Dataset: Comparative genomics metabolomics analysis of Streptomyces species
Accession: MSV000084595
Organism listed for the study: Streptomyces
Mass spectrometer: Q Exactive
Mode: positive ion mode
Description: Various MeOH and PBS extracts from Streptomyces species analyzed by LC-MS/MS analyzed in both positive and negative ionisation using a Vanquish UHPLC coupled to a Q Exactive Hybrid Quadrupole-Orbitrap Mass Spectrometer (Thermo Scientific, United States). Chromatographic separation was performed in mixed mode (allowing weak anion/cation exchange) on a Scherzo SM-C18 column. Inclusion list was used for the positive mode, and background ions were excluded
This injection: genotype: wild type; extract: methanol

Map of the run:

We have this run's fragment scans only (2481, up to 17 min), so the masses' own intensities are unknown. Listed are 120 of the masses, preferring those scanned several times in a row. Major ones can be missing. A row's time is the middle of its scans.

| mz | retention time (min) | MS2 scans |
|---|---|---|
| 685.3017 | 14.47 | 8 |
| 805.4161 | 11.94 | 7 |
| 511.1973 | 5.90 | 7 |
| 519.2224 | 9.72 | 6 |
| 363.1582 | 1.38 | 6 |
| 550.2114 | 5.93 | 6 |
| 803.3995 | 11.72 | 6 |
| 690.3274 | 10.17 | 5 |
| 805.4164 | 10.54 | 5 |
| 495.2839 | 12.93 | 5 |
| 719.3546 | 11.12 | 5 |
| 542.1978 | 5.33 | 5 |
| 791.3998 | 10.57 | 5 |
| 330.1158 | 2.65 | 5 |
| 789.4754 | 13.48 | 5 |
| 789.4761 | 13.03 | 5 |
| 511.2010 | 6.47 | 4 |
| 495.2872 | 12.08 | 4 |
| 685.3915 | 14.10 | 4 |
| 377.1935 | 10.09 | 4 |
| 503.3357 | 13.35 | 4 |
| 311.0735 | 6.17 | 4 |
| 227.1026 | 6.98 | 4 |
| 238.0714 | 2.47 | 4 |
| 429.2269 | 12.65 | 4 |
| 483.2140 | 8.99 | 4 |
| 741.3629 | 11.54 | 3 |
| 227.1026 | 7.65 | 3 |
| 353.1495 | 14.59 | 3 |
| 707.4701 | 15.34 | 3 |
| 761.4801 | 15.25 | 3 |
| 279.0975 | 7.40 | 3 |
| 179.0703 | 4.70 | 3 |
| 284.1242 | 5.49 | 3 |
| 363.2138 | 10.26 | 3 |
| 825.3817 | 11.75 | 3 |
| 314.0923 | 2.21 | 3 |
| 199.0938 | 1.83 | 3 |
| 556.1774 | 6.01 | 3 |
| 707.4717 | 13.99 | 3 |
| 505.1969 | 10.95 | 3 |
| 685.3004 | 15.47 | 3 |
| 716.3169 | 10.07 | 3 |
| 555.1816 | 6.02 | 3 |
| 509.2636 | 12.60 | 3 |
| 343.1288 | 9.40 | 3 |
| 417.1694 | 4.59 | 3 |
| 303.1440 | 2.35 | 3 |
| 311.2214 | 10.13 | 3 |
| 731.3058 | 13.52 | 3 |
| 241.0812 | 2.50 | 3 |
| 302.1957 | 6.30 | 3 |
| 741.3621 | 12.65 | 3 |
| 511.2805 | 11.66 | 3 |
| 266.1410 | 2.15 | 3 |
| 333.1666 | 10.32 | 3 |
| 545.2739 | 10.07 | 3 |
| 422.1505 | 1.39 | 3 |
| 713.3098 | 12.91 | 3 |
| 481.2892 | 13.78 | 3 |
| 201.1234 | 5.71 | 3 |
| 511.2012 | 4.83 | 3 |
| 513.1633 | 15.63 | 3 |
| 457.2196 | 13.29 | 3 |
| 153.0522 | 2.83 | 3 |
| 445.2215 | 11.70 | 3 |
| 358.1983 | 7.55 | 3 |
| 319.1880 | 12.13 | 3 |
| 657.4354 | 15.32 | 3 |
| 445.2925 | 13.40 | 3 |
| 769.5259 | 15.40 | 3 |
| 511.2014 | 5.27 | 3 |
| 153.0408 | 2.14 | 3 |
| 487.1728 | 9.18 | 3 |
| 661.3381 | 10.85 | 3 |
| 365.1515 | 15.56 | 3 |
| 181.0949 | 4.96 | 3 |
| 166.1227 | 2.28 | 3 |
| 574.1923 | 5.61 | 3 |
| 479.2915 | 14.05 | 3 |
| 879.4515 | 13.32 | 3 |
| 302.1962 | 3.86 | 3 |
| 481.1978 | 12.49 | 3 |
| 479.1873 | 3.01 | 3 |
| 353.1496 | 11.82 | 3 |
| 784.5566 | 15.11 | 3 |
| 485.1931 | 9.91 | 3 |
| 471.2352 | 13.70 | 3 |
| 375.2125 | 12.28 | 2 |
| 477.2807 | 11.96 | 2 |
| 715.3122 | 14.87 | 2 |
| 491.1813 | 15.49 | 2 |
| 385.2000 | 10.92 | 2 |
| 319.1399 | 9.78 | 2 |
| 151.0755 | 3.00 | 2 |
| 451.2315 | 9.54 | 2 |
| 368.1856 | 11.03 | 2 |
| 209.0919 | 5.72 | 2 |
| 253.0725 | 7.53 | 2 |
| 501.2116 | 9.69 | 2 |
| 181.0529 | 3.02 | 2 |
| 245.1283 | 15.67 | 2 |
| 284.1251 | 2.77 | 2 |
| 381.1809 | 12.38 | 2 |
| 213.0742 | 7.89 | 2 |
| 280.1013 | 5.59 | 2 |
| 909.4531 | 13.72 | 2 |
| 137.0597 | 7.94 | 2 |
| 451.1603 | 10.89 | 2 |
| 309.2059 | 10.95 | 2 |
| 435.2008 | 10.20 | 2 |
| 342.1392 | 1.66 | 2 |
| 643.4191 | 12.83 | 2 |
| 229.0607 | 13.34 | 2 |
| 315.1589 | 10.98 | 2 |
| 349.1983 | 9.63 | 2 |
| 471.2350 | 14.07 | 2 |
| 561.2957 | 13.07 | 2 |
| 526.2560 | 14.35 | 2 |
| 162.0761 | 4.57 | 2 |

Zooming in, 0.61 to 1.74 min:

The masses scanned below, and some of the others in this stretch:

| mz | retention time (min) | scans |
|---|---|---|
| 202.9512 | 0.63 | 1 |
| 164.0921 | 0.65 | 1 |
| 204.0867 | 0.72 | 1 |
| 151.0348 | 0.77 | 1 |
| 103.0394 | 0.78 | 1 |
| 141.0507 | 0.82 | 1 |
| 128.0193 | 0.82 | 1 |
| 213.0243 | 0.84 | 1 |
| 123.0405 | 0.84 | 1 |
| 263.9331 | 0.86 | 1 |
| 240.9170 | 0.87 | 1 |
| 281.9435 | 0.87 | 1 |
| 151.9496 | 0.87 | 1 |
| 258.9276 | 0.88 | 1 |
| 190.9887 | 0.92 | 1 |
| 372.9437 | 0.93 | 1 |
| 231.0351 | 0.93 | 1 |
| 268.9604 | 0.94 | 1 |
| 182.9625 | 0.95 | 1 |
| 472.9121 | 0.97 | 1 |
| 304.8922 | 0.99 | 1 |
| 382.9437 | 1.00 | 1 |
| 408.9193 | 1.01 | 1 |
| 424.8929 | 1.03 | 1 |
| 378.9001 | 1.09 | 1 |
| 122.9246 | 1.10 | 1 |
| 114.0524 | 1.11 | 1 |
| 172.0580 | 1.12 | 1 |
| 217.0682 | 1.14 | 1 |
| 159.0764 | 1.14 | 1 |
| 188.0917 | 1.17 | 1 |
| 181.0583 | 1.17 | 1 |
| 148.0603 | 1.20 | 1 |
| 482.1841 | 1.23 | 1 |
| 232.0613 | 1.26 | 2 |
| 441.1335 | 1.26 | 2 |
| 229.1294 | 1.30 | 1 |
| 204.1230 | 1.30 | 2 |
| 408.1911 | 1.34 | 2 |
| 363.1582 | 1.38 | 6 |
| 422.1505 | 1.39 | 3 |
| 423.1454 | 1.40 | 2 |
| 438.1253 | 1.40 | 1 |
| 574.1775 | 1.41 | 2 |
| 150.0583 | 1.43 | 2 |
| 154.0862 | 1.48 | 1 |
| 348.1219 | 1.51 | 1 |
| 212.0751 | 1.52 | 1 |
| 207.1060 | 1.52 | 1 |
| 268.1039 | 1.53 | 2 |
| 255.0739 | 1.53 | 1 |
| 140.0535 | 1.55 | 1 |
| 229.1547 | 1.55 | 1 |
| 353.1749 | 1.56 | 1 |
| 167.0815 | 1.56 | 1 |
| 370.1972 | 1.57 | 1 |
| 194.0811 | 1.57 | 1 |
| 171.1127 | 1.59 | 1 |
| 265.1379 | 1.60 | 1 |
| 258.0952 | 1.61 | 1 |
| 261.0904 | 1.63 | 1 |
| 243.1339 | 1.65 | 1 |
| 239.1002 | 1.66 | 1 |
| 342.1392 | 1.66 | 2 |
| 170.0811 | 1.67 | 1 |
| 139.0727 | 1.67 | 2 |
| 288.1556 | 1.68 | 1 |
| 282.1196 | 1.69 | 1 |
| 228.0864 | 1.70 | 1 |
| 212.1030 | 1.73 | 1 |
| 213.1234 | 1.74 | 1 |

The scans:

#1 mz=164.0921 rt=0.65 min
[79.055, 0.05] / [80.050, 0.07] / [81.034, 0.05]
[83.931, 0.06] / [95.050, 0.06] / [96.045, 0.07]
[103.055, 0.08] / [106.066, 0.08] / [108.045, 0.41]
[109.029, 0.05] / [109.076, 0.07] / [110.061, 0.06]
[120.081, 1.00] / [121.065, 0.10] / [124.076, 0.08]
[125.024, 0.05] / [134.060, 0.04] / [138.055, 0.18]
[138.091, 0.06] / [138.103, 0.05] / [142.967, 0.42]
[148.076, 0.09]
By mass alone: 109.076 C6H9N2+.

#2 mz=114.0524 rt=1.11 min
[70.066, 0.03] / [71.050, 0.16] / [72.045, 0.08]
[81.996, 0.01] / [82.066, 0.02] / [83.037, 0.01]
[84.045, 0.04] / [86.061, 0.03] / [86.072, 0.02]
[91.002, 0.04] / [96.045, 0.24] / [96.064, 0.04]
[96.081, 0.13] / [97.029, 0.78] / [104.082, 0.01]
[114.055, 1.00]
Unknown.

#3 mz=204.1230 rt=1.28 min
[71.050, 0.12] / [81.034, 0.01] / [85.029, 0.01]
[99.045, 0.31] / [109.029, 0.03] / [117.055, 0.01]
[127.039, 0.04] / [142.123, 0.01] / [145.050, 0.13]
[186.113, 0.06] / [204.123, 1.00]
Ion formula C9H18NO4+; adduct and structure open. Confidence 1.00.
Peak assignments: 204.123: C9H18NO4+ (precursor) | 186.113: C9H16NO3+ | 145.050: C6H9O4+ | 127.039: C6H7O3+ | 109.029: C6H5O2+ | 99.045: C5H7O2+ | 85.029: C4H5O2+ | 71.050: C4H7O+

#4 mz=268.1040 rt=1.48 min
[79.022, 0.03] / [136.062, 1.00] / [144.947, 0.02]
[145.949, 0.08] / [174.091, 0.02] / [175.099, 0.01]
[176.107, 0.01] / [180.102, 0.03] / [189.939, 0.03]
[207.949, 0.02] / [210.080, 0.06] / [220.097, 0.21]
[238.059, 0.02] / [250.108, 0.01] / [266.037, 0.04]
C10H14N5O4+; most likely C10H13N5O4 as [M+H]+. No structure assigned. Confidence 0.77.
Possible structures for C10H13N5O4 [M+H]+ (probability): 2-(hydroxymethyl)-5-(2-imino-1H-purin-9-yl)oxolane-3,4-diol, N=c1nc2c(c[nH]1)ncn2C1OC(CO)C(O)C1O 12% | Adenosine, Nc1ncnc2c1ncn2C1OC(CO)C(O)C1O 9% | 2-(6-aminopurin-9-yl)-5-methoxyoxolane-3,4-diol, COC1OC(n2cnc3c(N)ncnc32)C(O)C1O 8% | not listed 71%
Peak assignments: 136.062: C5H6N5+

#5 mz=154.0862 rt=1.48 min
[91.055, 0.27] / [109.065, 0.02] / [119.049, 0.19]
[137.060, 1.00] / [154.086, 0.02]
Ion formula C8H12NO2+; adduct and structure open. Confidence 1.00.
Peak assignments: 154.086: C8H12NO2+ (precursor) | 137.060: C8H9O2+ | 119.049: C8H7O+ | 91.055: C7H7+

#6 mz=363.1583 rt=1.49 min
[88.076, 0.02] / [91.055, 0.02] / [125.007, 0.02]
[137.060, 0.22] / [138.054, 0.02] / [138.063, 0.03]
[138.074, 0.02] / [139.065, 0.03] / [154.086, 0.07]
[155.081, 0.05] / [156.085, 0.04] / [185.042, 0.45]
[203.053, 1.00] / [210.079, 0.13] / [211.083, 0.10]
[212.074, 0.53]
By mass alone: 154.086 C8H12NO2+, 137.060 C8H9O2+. Tentative formulas, best first: C15H27N2O6S+, score 0.47.

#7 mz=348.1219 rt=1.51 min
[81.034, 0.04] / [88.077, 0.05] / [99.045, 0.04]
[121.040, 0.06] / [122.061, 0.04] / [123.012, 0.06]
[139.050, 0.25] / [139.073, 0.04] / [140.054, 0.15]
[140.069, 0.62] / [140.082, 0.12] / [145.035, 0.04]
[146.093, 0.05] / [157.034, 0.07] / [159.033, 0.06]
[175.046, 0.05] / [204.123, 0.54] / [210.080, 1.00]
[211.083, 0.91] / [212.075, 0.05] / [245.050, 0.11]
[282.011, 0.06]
By mass alone: 146.093 C5H12N3O2+, 140.082 C6H10N3O+, 139.050 C6H7N2O2+. Tentative formulas, best first: C15H19N5O3P+, score 0.10.

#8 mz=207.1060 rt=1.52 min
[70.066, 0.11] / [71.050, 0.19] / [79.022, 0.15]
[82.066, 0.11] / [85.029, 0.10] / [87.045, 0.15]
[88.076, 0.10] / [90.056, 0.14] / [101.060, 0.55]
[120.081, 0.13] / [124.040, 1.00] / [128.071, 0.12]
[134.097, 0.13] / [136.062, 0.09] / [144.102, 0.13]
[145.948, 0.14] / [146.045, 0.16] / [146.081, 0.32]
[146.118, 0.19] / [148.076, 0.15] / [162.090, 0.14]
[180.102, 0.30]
By mass alone: 134.097 C9H12N+, 101.060 C5H9O2+, 87.045 C4H7O2+.

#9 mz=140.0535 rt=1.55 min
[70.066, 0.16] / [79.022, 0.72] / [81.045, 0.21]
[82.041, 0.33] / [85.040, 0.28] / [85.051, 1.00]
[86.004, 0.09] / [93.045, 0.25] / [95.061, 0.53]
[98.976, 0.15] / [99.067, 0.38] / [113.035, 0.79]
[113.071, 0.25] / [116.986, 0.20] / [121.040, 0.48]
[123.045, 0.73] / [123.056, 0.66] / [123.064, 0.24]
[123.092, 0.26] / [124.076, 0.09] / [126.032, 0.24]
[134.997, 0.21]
Ion formula C6H7N2O2+; adduct and structure open. The selected precursor is its M+1 isotope peak.

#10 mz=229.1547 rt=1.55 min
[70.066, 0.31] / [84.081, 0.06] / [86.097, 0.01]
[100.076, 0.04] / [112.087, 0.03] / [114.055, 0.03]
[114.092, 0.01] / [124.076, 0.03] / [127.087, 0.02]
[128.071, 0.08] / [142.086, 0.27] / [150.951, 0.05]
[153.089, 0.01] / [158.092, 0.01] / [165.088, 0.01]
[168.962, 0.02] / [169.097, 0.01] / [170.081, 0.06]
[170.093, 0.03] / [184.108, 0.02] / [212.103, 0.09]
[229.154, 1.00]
[M]+ of C11H21N2O3; best candidate, uncertain: Tmap, CC(C(=O)N1CCCC1C(=O)[O-])[N+](C)(C)C. Confidence 0.66. Likely class: Carboxylic acids and derivatives.
Possible structures for C11H20N2O3 [M]+ (probability): Tmap, CC(C(=O)N1CCCC1C(=O)[O-])[N+](C)(C)C 66% | not listed 34%
Peak assignments: 229.154: C11H21N2O3+ (precursor) | 170.081: C8H12NO3+ | 169.097: C8H13N2O2+ | 142.086: C7H12NO2+ | 128.071: C6H10NO2+ | 127.087: C6H11N2O+ | 124.076: C7H10NO+ | 114.092: C6H12NO+ | 114.055: C5H8NO2+ | 100.076: C5H10NO+ | 86.097: C5H12N+ | 84.081: C5H10N+ | 70.066: C4H8N+

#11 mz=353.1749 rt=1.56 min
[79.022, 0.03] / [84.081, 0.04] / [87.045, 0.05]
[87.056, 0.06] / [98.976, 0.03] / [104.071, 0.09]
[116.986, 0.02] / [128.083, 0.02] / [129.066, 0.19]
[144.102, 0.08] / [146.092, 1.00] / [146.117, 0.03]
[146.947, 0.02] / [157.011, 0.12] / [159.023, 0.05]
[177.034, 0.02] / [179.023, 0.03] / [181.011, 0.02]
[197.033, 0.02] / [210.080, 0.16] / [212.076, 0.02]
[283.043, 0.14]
By mass alone: 146.092 C5H12N3O2+, 144.102 C7H14NO2+, 129.066 C5H9N2O2+, 104.071 C4H10NO2+, 87.045 C4H7O2+.

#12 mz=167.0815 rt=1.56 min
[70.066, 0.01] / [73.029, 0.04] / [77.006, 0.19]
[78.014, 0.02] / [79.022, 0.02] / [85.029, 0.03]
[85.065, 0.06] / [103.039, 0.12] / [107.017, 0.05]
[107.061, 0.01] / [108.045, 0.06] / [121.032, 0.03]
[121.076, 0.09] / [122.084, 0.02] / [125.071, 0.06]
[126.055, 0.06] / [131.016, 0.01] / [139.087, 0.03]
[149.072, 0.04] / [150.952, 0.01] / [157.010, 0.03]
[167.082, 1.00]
Tentative composition C8H11N2O2+. Confidence 0.90.
Peak assignments: 167.082: C8H11N2O2+ (precursor) | 149.072: C8H9N2O+ | 139.087: C7H11N2O+ | 126.055: C6H8NO2+ | 125.071: C6H9N2O+ | 122.084: C7H10N2+• | 121.076: C7H9N2+ | 108.045: C6H6NO+ | 107.061: C6H7N2+ | 85.065: C5H9O+ | 85.029: C4H5O2+ | 73.029: C3H5O2+ | 70.066: C4H8N+

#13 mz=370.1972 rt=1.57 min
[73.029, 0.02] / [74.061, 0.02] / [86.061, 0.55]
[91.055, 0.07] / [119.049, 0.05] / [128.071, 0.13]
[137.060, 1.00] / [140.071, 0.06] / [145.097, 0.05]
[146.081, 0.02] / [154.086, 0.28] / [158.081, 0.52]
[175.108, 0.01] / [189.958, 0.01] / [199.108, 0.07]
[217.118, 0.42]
Tentative composition C17H28N3O6+. Confidence 0.64.
Peak assignments: 217.118: C9H17N2O4+ | 199.108: C9H15N2O3+ | 158.081: C7H12NO3+ | 154.086: C8H12NO2+ | 145.097: C6H13N2O2+ | 140.071: C7H10NO2+ | 137.060: C8H9O2+ | 128.071: C6H10NO2+ | 119.049: C8H7O+ | 91.055: C7H7+ | 86.061: C4H8NO+

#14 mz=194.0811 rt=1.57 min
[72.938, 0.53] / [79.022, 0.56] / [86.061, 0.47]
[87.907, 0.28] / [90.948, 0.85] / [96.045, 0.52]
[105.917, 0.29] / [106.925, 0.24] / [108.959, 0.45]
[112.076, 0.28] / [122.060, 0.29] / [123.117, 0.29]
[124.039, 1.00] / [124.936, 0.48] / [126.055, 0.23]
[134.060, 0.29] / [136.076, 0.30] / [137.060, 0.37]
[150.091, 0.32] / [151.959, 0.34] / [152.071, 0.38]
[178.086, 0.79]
C10H12NO3+; most likely C10H11NO3 as [M+H]+. No structure assigned. Confidence 0.84.
Peak assignments: 152.071: C8H10NO2+ | 150.091: C9H12NO+ | 137.060: C8H9O2+ | 136.076: C8H10NO+ | 134.060: C8H8NO+ | 126.055: C6H8NO2+ | 124.039: C6H6NO2+ | 122.060: C7H8NO+ | 112.076: C6H10NO+ | 96.045: C5H6NO+ | 86.061: C4H8NO+

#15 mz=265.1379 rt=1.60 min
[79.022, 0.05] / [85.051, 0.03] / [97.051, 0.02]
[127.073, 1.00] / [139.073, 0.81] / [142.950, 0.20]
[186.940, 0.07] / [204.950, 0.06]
[M+H]+ of C7H12N12; a weak lead is Nc1nc(N)nc(NCNc2nc(N)nc(N)n2)n1 or something close to it. Confidence 0.51.
Possible structures for C7H12N12 [M+H]+ (probability): Nc1nc(N)nc(NCNc2nc(N)nc(N)n2)n1 41% | not listed 59%

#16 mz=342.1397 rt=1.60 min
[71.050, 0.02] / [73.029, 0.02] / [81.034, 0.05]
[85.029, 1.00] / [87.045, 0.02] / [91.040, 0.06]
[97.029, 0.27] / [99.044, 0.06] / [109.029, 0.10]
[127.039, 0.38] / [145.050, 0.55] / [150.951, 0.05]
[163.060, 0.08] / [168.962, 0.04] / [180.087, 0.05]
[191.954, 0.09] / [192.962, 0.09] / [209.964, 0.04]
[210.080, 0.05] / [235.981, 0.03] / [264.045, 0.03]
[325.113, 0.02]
C12H24NO10+; most likely C12H20O10 as [M+NH4]+. No structure assigned. Confidence 0.96.
Possible structures for C12H20O10 [M+NH4]+ (probability): bis-fructose 2',1:2,1'-dianhydride, OCC1OC2(COC3(CO2)OC(CO)C(O)C3O)C(O)C1O 11% | OCC1OC(O)C(O)C(O)C1OC1OC2COC(C2O)C1O 10% | OCC1OC2OCC3(OCC(O)C(O)C3O)OC2C(O)C1O 10% | OCC1OC2OC3C(OC(CO)C(O)C3O)OC2C(O)C1O 10% | OCC1OC2OCC3(OC(CO)C(O)C3O)OC2C(O)C1O 9% | not listed 50%
Peak assignments: 180.087: C6H14NO5+ | 163.060: C6H11O5+ | 145.050: C6H9O4+ | 127.039: C6H7O3+ | 109.029: C6H5O2+ | 99.044: C5H7O2+ | 97.029: C5H5O2+ | 91.040: C3H7O3+ | 85.029: C4H5O2+ | 81.034: C5H5O+

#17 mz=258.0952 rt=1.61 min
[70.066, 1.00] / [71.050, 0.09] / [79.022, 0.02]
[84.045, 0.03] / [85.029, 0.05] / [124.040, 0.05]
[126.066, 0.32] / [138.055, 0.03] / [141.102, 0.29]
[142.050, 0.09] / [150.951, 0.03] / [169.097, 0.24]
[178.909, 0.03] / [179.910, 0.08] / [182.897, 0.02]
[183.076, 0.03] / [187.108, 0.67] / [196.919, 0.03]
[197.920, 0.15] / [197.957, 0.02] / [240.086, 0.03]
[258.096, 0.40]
By mass alone: 126.066 C5H8N3O+.

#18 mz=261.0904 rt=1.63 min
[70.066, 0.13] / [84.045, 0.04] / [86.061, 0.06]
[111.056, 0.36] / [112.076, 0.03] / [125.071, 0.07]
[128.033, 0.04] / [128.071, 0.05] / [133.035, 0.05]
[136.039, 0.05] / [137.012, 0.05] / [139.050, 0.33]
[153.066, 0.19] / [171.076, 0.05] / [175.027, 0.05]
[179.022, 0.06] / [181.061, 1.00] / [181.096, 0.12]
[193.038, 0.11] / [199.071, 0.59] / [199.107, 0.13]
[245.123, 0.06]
Tentative composition C10H17N2O4S+. This scan alone may not settle the call. Confidence 0.73.
Peak assignments: 199.107: C9H15N2O3+ | 199.071: C8H11N2O4+ | 181.061: C8H9N2O3+ | 171.076: C7H11N2O3+ | 153.066: C7H9N2O2+ | 139.050: C6H7N2O2+ | 136.039: C7H6NO2+ | 128.071: C6H10NO2+ | 125.071: C6H9N2O+ | 111.056: C5H7N2O+ | 86.061: C4H8NO+ | 70.066: C4H8N+

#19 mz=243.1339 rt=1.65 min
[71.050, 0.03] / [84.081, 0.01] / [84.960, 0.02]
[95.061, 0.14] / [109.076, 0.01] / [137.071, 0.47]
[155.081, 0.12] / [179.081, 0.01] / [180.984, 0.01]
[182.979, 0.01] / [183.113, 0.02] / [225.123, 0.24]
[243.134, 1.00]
Ion formula C11H19N2O4+; adduct and structure open. Confidence 0.99.
Peak assignments: 243.134: C11H19N2O4+ (precursor) | 225.123: C11H17N2O3+ | 155.081: C7H11N2O2+ | 137.071: C7H9N2O+ | 95.061: C5H7N2+ | 71.050: C4H7O+

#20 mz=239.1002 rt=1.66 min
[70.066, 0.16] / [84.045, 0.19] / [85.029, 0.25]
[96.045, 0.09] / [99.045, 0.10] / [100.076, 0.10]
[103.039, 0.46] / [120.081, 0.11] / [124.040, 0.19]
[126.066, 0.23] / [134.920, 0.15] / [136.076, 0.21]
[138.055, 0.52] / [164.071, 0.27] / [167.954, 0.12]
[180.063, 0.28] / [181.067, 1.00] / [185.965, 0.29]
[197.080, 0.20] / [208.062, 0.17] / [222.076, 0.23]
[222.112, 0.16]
Tentative composition C9H16N2NaO4+. Confidence 0.69. Likely class: Carboxylic acids and derivatives.
Peak assignments: 197.080: C8H14NaO4+ | 180.063: C7H11NNaO3+ | 164.071: C9H10NO2+ | 138.055: C7H8NO2+ | 136.076: C8H10NO+ | 124.040: C6H6NO2+ | 120.081: C8H10N+ | 103.039: C4H7O3+ | 100.076: C5H10NO+ | 99.045: C5H7O2+ | 96.045: C5H6NO+ | 85.029: C4H5O2+ | 84.045: C4H6NO+ | 70.066: C4H8N+

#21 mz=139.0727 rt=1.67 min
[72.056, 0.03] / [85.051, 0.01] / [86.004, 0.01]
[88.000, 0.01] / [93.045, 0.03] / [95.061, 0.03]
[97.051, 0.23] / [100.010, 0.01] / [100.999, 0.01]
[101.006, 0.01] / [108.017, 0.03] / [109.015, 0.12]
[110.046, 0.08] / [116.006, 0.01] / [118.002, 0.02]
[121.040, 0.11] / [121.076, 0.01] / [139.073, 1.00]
Ion formula C4H7N6+; adduct and structure open. Possibly formed in the source. Confidence 0.94.

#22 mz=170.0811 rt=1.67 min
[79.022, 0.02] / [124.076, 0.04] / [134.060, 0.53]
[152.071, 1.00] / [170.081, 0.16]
[M+H]+ of C8H11NO3; probably pyridoxine, Cc1ncc(CO)c(CO)c1O or a near isomer. Confidence 0.85.
Possible structures for C8H11NO3 [M+H]+ (probability): pyridoxine, Cc1ncc(CO)c(CO)c1O 45% | not listed 55%
Peak assignments: 170.081: C8H12NO3+ (precursor) | 152.071: C8H10NO2+ | 134.060: C8H8NO+

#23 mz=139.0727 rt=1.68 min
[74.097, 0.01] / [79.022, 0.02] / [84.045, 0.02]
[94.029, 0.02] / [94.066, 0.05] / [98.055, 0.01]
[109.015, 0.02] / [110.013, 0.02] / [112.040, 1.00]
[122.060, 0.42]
Not annotated.

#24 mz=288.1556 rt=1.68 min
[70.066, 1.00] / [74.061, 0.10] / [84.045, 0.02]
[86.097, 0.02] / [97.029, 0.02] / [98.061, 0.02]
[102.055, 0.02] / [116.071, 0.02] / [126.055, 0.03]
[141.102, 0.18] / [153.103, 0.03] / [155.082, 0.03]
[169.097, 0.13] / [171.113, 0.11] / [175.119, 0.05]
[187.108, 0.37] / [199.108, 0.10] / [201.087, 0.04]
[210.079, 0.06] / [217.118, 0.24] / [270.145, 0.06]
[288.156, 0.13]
C12H22N3O5+; most likely C12H21N3O5 as [M+H]+. No structure assigned. Confidence 0.99.
Possible structures for C12H21N3O5 [M+H]+ (probability): Ala-Pro-Thr, CC(N)C(=O)N1CCCC1C(=O)NC(C(=O)O)C(C)O 35% | not listed 65%
Peak assignments: 288.156: C12H22N3O5+ (precursor) | 270.145: C12H20N3O4+ | 217.118: C9H17N2O4+ | 199.108: C9H15N2O3+ | 187.108: C8H15N2O3+ | 171.113: C8H15N2O2+ | 169.097: C8H13N2O2+ | 141.102: C7H13N2O+ | 74.061: C3H8NO+ | 70.066: C4H8N+

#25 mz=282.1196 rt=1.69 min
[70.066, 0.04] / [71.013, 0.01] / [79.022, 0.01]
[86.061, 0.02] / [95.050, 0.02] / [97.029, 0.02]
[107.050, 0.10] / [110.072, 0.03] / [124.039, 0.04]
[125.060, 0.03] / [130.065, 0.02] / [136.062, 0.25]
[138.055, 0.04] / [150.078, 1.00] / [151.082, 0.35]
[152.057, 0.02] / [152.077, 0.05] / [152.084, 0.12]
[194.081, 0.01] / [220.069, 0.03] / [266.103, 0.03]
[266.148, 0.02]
Ion formula C11H16N5O4+; adduct and structure open. Confidence 0.98. Likely class: Purine nucleosides.
Peak assignments: 150.078: C6H8N5+ | 136.062: C5H6N5+ | 107.050: C7H7O+ | 70.066: C4H8N+

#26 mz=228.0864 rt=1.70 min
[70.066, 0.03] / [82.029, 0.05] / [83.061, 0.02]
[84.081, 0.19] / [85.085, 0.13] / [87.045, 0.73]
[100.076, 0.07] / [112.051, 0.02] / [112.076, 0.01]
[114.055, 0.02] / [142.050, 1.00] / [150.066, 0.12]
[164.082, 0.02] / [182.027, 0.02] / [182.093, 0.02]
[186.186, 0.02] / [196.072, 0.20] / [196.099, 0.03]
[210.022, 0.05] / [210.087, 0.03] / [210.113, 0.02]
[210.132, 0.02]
Tentative composition C10H14NO5+. Confidence 0.60.
Possible structures for C10H13NO5 [M+H]+ (probability): 4-[(2,4-dioxooxan-3-ylidene)methylamino]butanoic acid, O=C(O)CCCNC=C1C(=O)CCOC1=O 6% | CC(O)C1C(=O)N2C(C(=O)O)C(=O)C(C)C12 (in silico) 3% | COC(=O)C1C(=O)CC2C(C(C)O)C(=O)N12 3% | not listed 88%
Peak assignments: 142.050: C6H8NO3+ | 100.076: C5H10NO+ | 87.045: C4H7O2+ | 84.081: C5H10N+ | 82.029: C4H4NO+

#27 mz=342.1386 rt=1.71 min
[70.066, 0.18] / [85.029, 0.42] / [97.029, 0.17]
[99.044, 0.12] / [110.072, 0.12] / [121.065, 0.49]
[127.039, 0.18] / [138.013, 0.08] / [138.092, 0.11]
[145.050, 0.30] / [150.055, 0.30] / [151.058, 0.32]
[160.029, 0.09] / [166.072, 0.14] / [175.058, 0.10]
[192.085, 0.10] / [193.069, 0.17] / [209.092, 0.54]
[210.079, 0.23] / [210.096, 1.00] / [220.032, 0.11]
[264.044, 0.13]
Tentative composition C12H24NO10+. This scan alone may not settle the call.

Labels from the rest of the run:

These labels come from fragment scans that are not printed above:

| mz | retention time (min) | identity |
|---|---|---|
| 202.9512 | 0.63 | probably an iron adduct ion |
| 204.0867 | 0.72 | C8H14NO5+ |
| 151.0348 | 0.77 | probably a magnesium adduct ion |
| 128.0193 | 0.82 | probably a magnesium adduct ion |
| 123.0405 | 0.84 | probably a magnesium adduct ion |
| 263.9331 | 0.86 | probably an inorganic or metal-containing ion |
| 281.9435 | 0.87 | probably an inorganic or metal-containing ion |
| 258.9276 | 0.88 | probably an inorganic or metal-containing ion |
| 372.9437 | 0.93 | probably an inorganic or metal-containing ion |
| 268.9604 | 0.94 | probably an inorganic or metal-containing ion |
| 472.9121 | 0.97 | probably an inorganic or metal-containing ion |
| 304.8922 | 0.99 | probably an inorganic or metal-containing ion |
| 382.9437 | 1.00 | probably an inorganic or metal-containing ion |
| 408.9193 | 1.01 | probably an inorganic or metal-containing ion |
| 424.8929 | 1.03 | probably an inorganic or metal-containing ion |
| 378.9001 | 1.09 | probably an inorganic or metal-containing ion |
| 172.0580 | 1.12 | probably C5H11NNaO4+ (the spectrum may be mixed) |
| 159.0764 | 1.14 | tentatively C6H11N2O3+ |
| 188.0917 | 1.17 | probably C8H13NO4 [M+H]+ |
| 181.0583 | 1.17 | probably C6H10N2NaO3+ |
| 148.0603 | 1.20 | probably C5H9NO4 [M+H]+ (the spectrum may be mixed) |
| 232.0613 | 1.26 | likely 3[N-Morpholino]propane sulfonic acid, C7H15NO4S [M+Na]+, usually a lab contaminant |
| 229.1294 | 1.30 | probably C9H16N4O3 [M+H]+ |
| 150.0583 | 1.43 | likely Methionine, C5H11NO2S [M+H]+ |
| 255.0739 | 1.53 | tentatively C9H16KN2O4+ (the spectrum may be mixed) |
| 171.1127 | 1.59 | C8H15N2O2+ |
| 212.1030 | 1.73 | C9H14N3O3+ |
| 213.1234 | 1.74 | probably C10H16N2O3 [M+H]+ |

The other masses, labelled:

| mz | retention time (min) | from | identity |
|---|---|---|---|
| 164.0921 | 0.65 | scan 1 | unassigned |
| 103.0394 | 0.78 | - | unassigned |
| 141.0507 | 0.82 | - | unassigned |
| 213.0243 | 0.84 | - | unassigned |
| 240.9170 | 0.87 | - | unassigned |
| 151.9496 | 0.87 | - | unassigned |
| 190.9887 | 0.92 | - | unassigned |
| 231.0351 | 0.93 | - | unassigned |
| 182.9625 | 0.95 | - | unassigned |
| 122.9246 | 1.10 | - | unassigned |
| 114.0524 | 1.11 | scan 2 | unassigned |
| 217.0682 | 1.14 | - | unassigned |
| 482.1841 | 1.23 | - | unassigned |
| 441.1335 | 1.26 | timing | probably [2M+Na]+ of the molecule that gives 232.0613 (likely 3[N-Morpholino]propane sulfonic acid), usually a lab contaminant |
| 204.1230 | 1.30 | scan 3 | C9H18NO4+ |
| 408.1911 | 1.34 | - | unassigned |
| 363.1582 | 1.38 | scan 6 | unassigned |
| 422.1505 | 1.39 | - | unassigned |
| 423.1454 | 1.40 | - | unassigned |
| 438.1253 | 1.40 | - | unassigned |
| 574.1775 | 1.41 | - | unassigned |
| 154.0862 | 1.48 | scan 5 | C8H12NO2+ |
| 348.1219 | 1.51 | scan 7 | unassigned |
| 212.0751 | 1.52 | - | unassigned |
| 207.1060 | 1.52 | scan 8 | unassigned |
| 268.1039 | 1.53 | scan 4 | probably C10H13N5O4 [M+H]+ |
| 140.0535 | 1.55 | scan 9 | perhaps an isotope peak of C6H7N2O2+ |
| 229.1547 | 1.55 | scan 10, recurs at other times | tentatively Tmap, C11H21N2O3 [M]+ (perhaps background, or a peak's tail) |
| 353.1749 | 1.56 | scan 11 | unassigned |
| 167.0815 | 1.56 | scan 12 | tentatively C8H11N2O2+ |
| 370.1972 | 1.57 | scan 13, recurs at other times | tentatively C17H28N3O6+ (perhaps background, or a peak's tail) |
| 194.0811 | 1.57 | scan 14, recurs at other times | probably C10H11NO3 [M+H]+ (perhaps background, or a peak's tail) |
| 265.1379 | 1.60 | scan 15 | tentatively Nc1nc(N)nc(NCNc2nc(N)nc(N)n2)n1 or an isomer, C7H12N12 [M+H]+, usually a lab contaminant |
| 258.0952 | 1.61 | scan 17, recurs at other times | unassigned (perhaps background, or a peak's tail) |
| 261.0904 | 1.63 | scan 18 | tentatively C10H17N2O4S+ |
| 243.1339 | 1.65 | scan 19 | C11H19N2O4+ |
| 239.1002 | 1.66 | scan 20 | tentatively C9H16N2NaO4+ |
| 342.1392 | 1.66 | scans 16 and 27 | probably C12H20O10 [M+NH4]+ |
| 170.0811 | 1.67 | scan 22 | likely pyridoxine or an isomer, C8H11NO3 [M+H]+ |
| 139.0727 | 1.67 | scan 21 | probably C4H7N6+ |
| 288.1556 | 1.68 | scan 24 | probably C12H21N3O5 [M+H]+ |
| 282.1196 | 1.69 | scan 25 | C11H16N5O4+ |
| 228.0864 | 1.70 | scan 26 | tentatively C10H14NO5+ |

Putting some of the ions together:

- At 1.26 min, 2 masses probably come from one molecule, likely 3[N-Morpholino]propane sulfonic acid (C7H15NO4S), usually a lab contaminant: 232.0613 [M+Na]+ and 441.1335 [2M+Na]+.